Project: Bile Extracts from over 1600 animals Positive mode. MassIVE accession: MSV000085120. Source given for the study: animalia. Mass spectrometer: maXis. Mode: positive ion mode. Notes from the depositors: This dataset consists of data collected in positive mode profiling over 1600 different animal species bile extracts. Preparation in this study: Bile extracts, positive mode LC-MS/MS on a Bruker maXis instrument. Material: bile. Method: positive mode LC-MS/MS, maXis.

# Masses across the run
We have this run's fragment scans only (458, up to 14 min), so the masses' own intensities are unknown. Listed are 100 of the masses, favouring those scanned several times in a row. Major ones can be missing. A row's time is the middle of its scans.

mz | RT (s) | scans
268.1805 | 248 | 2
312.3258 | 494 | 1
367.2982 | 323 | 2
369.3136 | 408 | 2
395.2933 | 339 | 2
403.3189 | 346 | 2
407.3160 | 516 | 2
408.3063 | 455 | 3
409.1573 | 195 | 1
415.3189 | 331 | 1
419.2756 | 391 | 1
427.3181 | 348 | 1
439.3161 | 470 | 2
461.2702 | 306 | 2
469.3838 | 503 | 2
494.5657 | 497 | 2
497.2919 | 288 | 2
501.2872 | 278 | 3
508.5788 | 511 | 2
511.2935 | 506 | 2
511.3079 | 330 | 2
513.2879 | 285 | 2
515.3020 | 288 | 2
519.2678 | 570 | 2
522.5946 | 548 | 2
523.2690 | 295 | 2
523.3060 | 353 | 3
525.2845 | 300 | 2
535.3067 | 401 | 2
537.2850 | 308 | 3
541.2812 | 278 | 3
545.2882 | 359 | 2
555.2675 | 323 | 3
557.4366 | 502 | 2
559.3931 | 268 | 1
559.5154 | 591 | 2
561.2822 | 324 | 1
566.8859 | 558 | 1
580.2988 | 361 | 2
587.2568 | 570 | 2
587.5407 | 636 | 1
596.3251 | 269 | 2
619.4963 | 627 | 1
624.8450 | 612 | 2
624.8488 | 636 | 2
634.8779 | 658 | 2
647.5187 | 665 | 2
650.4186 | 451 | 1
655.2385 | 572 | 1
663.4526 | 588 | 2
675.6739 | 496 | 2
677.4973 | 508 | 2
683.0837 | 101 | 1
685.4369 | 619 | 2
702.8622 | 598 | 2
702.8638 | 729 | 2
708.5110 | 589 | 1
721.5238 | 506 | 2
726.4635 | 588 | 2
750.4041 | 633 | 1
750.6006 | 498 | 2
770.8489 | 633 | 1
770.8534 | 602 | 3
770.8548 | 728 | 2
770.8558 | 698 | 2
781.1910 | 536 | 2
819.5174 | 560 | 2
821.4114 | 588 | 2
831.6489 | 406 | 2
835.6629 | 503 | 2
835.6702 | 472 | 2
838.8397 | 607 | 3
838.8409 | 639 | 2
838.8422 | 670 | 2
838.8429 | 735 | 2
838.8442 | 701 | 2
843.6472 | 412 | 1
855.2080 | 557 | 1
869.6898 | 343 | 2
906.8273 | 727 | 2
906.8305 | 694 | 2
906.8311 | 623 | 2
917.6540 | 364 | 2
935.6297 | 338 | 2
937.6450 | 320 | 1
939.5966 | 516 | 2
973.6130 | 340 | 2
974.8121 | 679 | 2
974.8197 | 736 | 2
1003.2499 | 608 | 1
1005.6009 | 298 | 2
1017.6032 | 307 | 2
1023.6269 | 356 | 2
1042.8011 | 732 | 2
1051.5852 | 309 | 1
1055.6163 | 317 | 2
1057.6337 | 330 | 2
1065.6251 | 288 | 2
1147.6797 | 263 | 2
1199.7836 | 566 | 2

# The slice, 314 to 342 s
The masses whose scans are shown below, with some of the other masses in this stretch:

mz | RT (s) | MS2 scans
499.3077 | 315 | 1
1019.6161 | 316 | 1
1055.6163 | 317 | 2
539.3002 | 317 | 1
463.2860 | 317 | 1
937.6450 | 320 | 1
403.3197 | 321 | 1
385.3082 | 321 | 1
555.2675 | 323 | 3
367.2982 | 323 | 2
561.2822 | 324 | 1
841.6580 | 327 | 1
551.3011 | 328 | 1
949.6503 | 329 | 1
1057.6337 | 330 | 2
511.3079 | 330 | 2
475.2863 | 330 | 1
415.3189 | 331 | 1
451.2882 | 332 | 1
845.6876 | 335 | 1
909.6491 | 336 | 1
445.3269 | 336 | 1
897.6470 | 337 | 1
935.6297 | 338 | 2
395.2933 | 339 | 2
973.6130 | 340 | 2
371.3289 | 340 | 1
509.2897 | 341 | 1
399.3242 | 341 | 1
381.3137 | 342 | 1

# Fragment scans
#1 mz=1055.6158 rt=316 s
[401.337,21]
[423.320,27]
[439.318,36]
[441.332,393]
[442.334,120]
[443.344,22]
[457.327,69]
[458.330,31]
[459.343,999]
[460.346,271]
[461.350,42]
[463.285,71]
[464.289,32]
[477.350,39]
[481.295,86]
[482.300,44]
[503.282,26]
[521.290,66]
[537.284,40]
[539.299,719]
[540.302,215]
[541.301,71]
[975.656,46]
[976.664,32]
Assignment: Ion formula probably C54H96NaO14S2+. Confidence 0.65.
Assigned peaks: 975.656 C54H96NaO11S+ loss of SO3

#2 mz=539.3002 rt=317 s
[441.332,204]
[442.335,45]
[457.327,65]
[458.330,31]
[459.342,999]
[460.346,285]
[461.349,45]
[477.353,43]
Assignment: Ion C27H48NaO7S+, likely [M+Na]+ of C27H48O7S; structure open. Confidence 0.86.
Assigned peaks: 441.332 C27H46NaO3+ loss of H2O4S; 457.327 C27H46NaO4+ loss of H2O3S; 459.342 C27H48NaO4+ loss of SO3

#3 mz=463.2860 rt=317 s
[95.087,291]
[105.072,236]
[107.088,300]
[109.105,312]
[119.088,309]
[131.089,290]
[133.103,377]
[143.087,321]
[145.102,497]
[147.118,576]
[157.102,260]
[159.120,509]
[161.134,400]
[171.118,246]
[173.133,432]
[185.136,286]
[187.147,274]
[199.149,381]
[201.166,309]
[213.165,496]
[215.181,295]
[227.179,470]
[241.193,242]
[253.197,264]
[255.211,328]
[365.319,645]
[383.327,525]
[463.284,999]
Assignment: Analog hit: CARP toxin | CC(CCCC(CO)COS(=O)(=O)O)C1CCC2C3C(O)CC4CC(O)CCC4(C)C3CC(O)C12C | [M+H-2H2O]+ | delta -34.0055 | -H2O2. That gives C27H43O4S+. The formula is firmer than the structure.
Assigned peaks: 95.087 C7H11+; 105.072 C5H13S+; 119.088 C6H15S+; 131.089 C7H15S+; 133.103 C7H17S+; 143.087 C11H11+; 145.102 C11H13+; 157.102 C12H13+; 159.120 C9H19S+; 171.118 C13H15+; 173.133 C13H17+; 185.136 C11H21S+; 187.147 C14H19+; 201.166 C12H25S+; 227.179 C17H23+; 241.193 C18H25+; 253.197 C16H29S+; 365.319 C27H41+ loss of H2O4S; 383.327 C27H43O+ loss of SO3; 463.284 precursor

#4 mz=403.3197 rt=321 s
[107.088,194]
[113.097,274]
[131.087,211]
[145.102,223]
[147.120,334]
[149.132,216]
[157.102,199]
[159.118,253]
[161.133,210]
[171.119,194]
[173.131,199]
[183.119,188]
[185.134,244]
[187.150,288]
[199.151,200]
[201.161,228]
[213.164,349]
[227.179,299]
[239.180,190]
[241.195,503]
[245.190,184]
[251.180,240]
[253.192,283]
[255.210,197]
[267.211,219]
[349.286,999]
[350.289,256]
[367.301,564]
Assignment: Tentatively CC(CCC(O)CCO)C1CCC2C3C(O)CC4CC(O)CCC4(C)C3CC(O)C12C or a related isomer (C26H46O5, [M+H-2H2O]+). Confidence 0.50. Class: Steroids and steroid derivatives.
Assigned peaks: 113.097 C7H13O+; 145.102 C11H13+; 149.132 C11H17+; 157.102 C12H13+; 161.133 C12H17+; 173.131 C13H17+; 185.134 C14H17+; 213.164 C16H21+; 227.179 C17H23+; 241.195 C18H25+; 245.190 C17H25O+; 255.210 C19H27+; 349.286 C26H37+ loss of 3 H2O; 367.301 C26H39O+ loss of 2 H2O

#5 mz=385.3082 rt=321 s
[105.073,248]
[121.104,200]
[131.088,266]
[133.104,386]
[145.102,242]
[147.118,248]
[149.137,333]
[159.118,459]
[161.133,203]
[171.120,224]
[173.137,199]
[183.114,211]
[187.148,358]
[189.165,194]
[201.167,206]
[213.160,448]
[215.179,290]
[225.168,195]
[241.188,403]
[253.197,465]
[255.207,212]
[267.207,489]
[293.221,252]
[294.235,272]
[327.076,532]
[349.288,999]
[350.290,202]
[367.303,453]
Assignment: The ion is C26H41O2+. A better scan would help confirm this. Some main peaks are unassigned, so the spectrum may be mixed.

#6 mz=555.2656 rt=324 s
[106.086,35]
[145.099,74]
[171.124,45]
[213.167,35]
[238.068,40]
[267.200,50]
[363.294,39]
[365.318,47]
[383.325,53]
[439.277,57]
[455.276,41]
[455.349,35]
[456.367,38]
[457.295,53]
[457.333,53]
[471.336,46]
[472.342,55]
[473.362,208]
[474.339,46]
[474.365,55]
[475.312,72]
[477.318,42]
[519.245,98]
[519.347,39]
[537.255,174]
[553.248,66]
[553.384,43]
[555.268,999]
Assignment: Losses from the precursor: H2O to 537.255, 2 H2O to 519.245, SO3 to 475.312. Low-mass fragments fit 106.086 C4H12NO2+.

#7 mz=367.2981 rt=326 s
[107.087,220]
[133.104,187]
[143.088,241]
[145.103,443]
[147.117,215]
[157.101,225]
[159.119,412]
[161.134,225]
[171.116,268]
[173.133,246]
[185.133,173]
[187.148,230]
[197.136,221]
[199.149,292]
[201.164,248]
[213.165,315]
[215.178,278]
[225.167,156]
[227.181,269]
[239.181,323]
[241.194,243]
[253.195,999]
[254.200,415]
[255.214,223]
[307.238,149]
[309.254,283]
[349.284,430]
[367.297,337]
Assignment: The ion is C26H39O+. Confidence 0.91.
Assigned peaks: 147.117 C11H15+; 157.101 C12H13+; 171.116 C13H15+; 173.133 C13H17+; 185.133 C14H17+; 187.148 C14H19+; 199.149 C15H19+; 201.164 C15H21+; 213.165 C16H21+; 215.178 C16H23+; 227.181 C17H23+; 239.181 C18H23+; 241.194 C18H25+; 253.195 C19H25+; 309.254 C23H33+ loss of C3H6O; 367.297 precursor

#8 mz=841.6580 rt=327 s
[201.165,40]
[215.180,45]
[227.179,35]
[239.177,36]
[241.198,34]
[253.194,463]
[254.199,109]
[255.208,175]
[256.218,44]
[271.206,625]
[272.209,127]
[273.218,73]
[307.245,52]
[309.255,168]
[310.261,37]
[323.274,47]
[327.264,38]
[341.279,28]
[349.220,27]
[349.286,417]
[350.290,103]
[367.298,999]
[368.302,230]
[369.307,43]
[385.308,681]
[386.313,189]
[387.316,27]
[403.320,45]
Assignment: Ion formula probably C52H89O8+. Confidence 0.75.
Assigned peaks: 215.180 C16H23+; 253.194 C19H25+; 255.208 C19H27+; 271.206 C19H27O+; 273.218 C19H29O+; 307.245 C16H35O5+; 309.255 C23H33+; 323.274 C24H35+; 349.286 C26H37+; 367.298 C26H39O+; 385.308 C26H41O2+; 403.320 C26H43O3+

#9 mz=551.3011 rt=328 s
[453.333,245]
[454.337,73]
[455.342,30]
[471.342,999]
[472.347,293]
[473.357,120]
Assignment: Ion C28H48NaO7S+, likely [M+Na]+ of C28H48O7S; structure open. A better scan would help confirm this. Confidence 0.92.
Assigned peaks: 453.333 C28H46NaO3+ loss of H2O4S; 471.342 C28H48NaO4+ loss of SO3

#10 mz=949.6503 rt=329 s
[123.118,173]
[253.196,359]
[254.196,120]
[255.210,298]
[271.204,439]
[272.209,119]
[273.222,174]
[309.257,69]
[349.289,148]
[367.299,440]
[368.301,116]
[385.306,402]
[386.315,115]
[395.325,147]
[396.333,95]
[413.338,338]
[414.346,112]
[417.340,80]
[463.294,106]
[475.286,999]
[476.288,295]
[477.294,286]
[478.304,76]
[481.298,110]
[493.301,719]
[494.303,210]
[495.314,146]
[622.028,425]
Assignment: The ion is C54H90N2NaO10+. A better scan would help confirm this. Confidence 0.91.
Assigned peaks: 253.196 C19H25+; 273.222 C19H29O+

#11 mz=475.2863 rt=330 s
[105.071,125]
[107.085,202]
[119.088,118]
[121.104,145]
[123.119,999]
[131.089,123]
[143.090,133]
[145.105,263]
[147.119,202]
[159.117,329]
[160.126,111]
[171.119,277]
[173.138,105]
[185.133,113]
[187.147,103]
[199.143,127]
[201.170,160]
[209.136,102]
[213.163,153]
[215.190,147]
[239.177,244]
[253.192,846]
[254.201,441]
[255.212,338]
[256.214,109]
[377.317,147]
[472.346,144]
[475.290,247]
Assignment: Low-mass fragments fit 159.117 C12H15+.

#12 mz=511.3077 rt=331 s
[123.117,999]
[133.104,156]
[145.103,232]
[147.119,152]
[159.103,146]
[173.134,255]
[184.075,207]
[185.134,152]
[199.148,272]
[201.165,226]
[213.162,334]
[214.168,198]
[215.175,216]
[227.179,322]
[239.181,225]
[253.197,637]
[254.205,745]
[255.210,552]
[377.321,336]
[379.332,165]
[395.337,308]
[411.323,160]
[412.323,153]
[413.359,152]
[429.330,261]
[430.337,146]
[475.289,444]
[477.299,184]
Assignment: Losses from the precursor: 2 H2O to 475.289. Low-mass fragments fit 123.117 C9H15+.

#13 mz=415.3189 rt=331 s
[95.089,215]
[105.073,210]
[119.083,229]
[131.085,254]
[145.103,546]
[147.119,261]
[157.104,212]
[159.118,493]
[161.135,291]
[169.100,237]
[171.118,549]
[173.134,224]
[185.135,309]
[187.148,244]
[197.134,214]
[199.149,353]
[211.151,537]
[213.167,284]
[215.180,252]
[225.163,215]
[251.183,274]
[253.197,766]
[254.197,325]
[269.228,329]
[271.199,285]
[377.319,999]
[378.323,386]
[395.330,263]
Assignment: The ion is C27H43O3+. A better scan would help confirm this. Some main peaks are unassigned, so the spectrum may be mixed.

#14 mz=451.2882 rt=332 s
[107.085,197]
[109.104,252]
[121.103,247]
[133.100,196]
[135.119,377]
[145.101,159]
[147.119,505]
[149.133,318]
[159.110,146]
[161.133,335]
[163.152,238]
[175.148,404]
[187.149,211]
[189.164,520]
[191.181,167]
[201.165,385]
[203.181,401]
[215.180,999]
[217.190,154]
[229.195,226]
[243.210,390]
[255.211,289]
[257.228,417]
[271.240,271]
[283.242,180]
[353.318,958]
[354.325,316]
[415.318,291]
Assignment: Low-mass fragments fit 161.133 C12H17+, 149.133 C11H17+, 145.101 C11H13+.

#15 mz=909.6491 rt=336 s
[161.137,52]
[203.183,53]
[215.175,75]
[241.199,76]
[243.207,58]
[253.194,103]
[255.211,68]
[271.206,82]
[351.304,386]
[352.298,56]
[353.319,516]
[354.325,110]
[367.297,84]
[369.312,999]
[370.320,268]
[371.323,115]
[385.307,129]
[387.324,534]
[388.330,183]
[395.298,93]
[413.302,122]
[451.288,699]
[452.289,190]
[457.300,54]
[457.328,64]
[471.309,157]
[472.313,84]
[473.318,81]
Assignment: Ion formula probably C54H89N2O9+. Another ion of the same compound would help confirm this. Confidence 0.63.
Assigned peaks: 215.175 C11H23N2O2+; 243.207 C13H27N2O2+; 253.194 C19H25+; 255.211 C19H27+; 271.206 C19H27O+; 351.304 C26H39+; 352.298 C25H38N+; 353.319 C26H41+; 395.298 C20H43O7+; 451.288 C22H43O9+

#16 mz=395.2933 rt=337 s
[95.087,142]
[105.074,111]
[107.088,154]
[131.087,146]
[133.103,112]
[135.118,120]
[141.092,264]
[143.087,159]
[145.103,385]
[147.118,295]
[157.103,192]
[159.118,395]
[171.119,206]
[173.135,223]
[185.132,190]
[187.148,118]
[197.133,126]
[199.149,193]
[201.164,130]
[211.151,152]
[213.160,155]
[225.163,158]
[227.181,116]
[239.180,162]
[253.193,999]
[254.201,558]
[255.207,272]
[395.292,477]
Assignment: Ion formula probably C27H39O2+. May be an in-source fragment. Confidence 0.54.
Assigned peaks: 131.087 C10H11+; 135.118 C10H15+; 141.092 C8H13O2+; 143.087 C11H11+; 147.118 C11H15+; 159.118 C12H15+; 185.132 C14H17+; 187.148 C14H19+; 197.133 C15H17+; 199.149 C15H19+; 201.164 C15H21+; 225.163 C17H21+; 227.181 C17H23+; 239.180 C18H23+; 253.193 C19H25+; 395.292 precursor

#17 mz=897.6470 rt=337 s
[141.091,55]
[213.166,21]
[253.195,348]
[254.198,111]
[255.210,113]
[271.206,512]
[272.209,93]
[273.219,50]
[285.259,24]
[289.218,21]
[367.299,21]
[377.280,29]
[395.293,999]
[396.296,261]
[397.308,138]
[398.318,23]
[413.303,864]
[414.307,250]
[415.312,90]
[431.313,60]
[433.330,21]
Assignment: Ion formula probably C54H89O10+. Confidence 0.61.
Assigned peaks: 141.091 C8H13O2+; 253.195 C19H25+; 255.210 C19H27+; 271.206 C19H27O+; 273.219 C19H29O+; 395.293 C27H39O2+; 397.308 C27H41O2+; 413.303 C27H41O3+; 431.313 C27H43O4+
Chance of each structure for C27H44O5 [2M+H]+: CC1CCC(C(C)C2CCC3C4C(O)CC5CC(O)CCC5(C)C4CC(O)C23C)OC1=O 8%; CC(=CCCC(C)C1CCC2C3C(O)CC4CC(O)CCC4(C)C3CC(O)C12C)C(=O)O 7%; none of these 85%

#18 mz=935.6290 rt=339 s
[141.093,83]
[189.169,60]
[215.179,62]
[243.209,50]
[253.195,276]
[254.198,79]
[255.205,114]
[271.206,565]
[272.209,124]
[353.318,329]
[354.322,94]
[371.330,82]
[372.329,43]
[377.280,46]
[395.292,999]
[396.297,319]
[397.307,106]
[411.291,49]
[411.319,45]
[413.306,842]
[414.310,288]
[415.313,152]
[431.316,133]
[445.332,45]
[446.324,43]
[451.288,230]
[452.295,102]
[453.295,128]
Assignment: Ion formula probably C53H88N2NaO10+. Another ion of the same compound would help confirm this. Confidence 0.86.
Assigned peaks: 215.179 C16H23+; 253.195 C19H25+; 271.206 C19H27O+; 372.329 C25H42NO+

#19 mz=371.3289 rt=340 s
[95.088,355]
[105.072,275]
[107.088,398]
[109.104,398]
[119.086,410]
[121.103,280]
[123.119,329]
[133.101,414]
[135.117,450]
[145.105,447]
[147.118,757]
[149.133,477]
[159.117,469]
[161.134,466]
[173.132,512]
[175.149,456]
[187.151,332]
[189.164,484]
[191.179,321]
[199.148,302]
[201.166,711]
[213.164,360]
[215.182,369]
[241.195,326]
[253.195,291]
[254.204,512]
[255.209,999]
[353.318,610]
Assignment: The ion is C26H43O+. Confidence 0.98. Class: Steroids and steroid derivatives.
Assigned peaks: 119.086 C9H11+; 133.101 C10H13+; 135.117 C10H15+; 149.133 C11H17+; 159.117 C12H15+; 161.134 C12H17+; 173.132 C13H17+; 175.149 C13H19+; 189.164 C14H21+; 191.179 C14H23+; 199.148 C15H19+; 213.164 C16H21+; 241.195 C18H25+; 255.209 C19H27+; 353.318 C26H41+ loss of H2O

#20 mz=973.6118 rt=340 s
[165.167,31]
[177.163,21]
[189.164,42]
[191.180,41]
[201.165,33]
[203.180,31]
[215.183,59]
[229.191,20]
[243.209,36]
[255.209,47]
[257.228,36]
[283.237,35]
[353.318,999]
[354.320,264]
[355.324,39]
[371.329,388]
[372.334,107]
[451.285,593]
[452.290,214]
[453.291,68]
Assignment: Ion formula probably C52H93O12S2+. Another ion of the same compound would help confirm this. Confidence 0.70.
Assigned peaks: 189.164 C14H21+; 191.180 C14H23+; 215.183 C13H27S+; 255.209 C19H27+; 353.318 C26H41+; 371.329 C26H43O+

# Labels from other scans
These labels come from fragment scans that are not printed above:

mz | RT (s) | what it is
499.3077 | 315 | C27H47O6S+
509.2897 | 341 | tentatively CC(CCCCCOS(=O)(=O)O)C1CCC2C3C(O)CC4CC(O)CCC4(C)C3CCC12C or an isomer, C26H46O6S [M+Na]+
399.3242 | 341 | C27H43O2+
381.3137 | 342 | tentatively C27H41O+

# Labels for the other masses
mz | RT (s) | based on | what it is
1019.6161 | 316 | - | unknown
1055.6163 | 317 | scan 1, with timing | probably [2M+Na]+ of the molecule that gives 539.3002 (C27H48O7S)
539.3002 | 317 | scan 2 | probably C27H48O7S [M+Na]+
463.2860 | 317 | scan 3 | C27H43O4S+
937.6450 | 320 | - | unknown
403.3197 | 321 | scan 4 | tentatively CC(CCC(O)CCO)C1CCC2C3C(O)CC4CC(O)CCC4(C)C3CC(O)C12C or an isomer, C26H46O5 [M+H-2H2O]+
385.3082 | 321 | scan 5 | probably C26H41O2+ (the spectrum may be mixed)
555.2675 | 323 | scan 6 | unknown
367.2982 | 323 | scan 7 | C26H39O+
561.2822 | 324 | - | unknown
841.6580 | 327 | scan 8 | tentatively C52H89O8+
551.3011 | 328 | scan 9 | probably C28H48O7S [M+Na]+
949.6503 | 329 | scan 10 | probably C54H90N2NaO10+
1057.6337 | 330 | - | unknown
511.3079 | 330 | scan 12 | unknown
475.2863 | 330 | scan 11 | unknown
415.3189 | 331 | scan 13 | probably C27H43O3+ (the spectrum may be mixed)
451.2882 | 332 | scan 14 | unknown
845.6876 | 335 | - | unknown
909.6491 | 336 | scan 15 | tentatively C54H89N2O9+
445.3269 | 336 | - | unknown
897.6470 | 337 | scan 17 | tentatively C54H89O10+
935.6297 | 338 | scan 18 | tentatively C53H88N2NaO10+
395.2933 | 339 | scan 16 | tentatively C27H39O2+
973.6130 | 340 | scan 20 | tentatively C52H93O12S2+
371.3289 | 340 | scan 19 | C26H43O+

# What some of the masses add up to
- At 317 s, 2 masses probably come from one molecule, C27H48O7S: 539.3002 [M+Na]+ and 1055.6163 [2M+Na]+.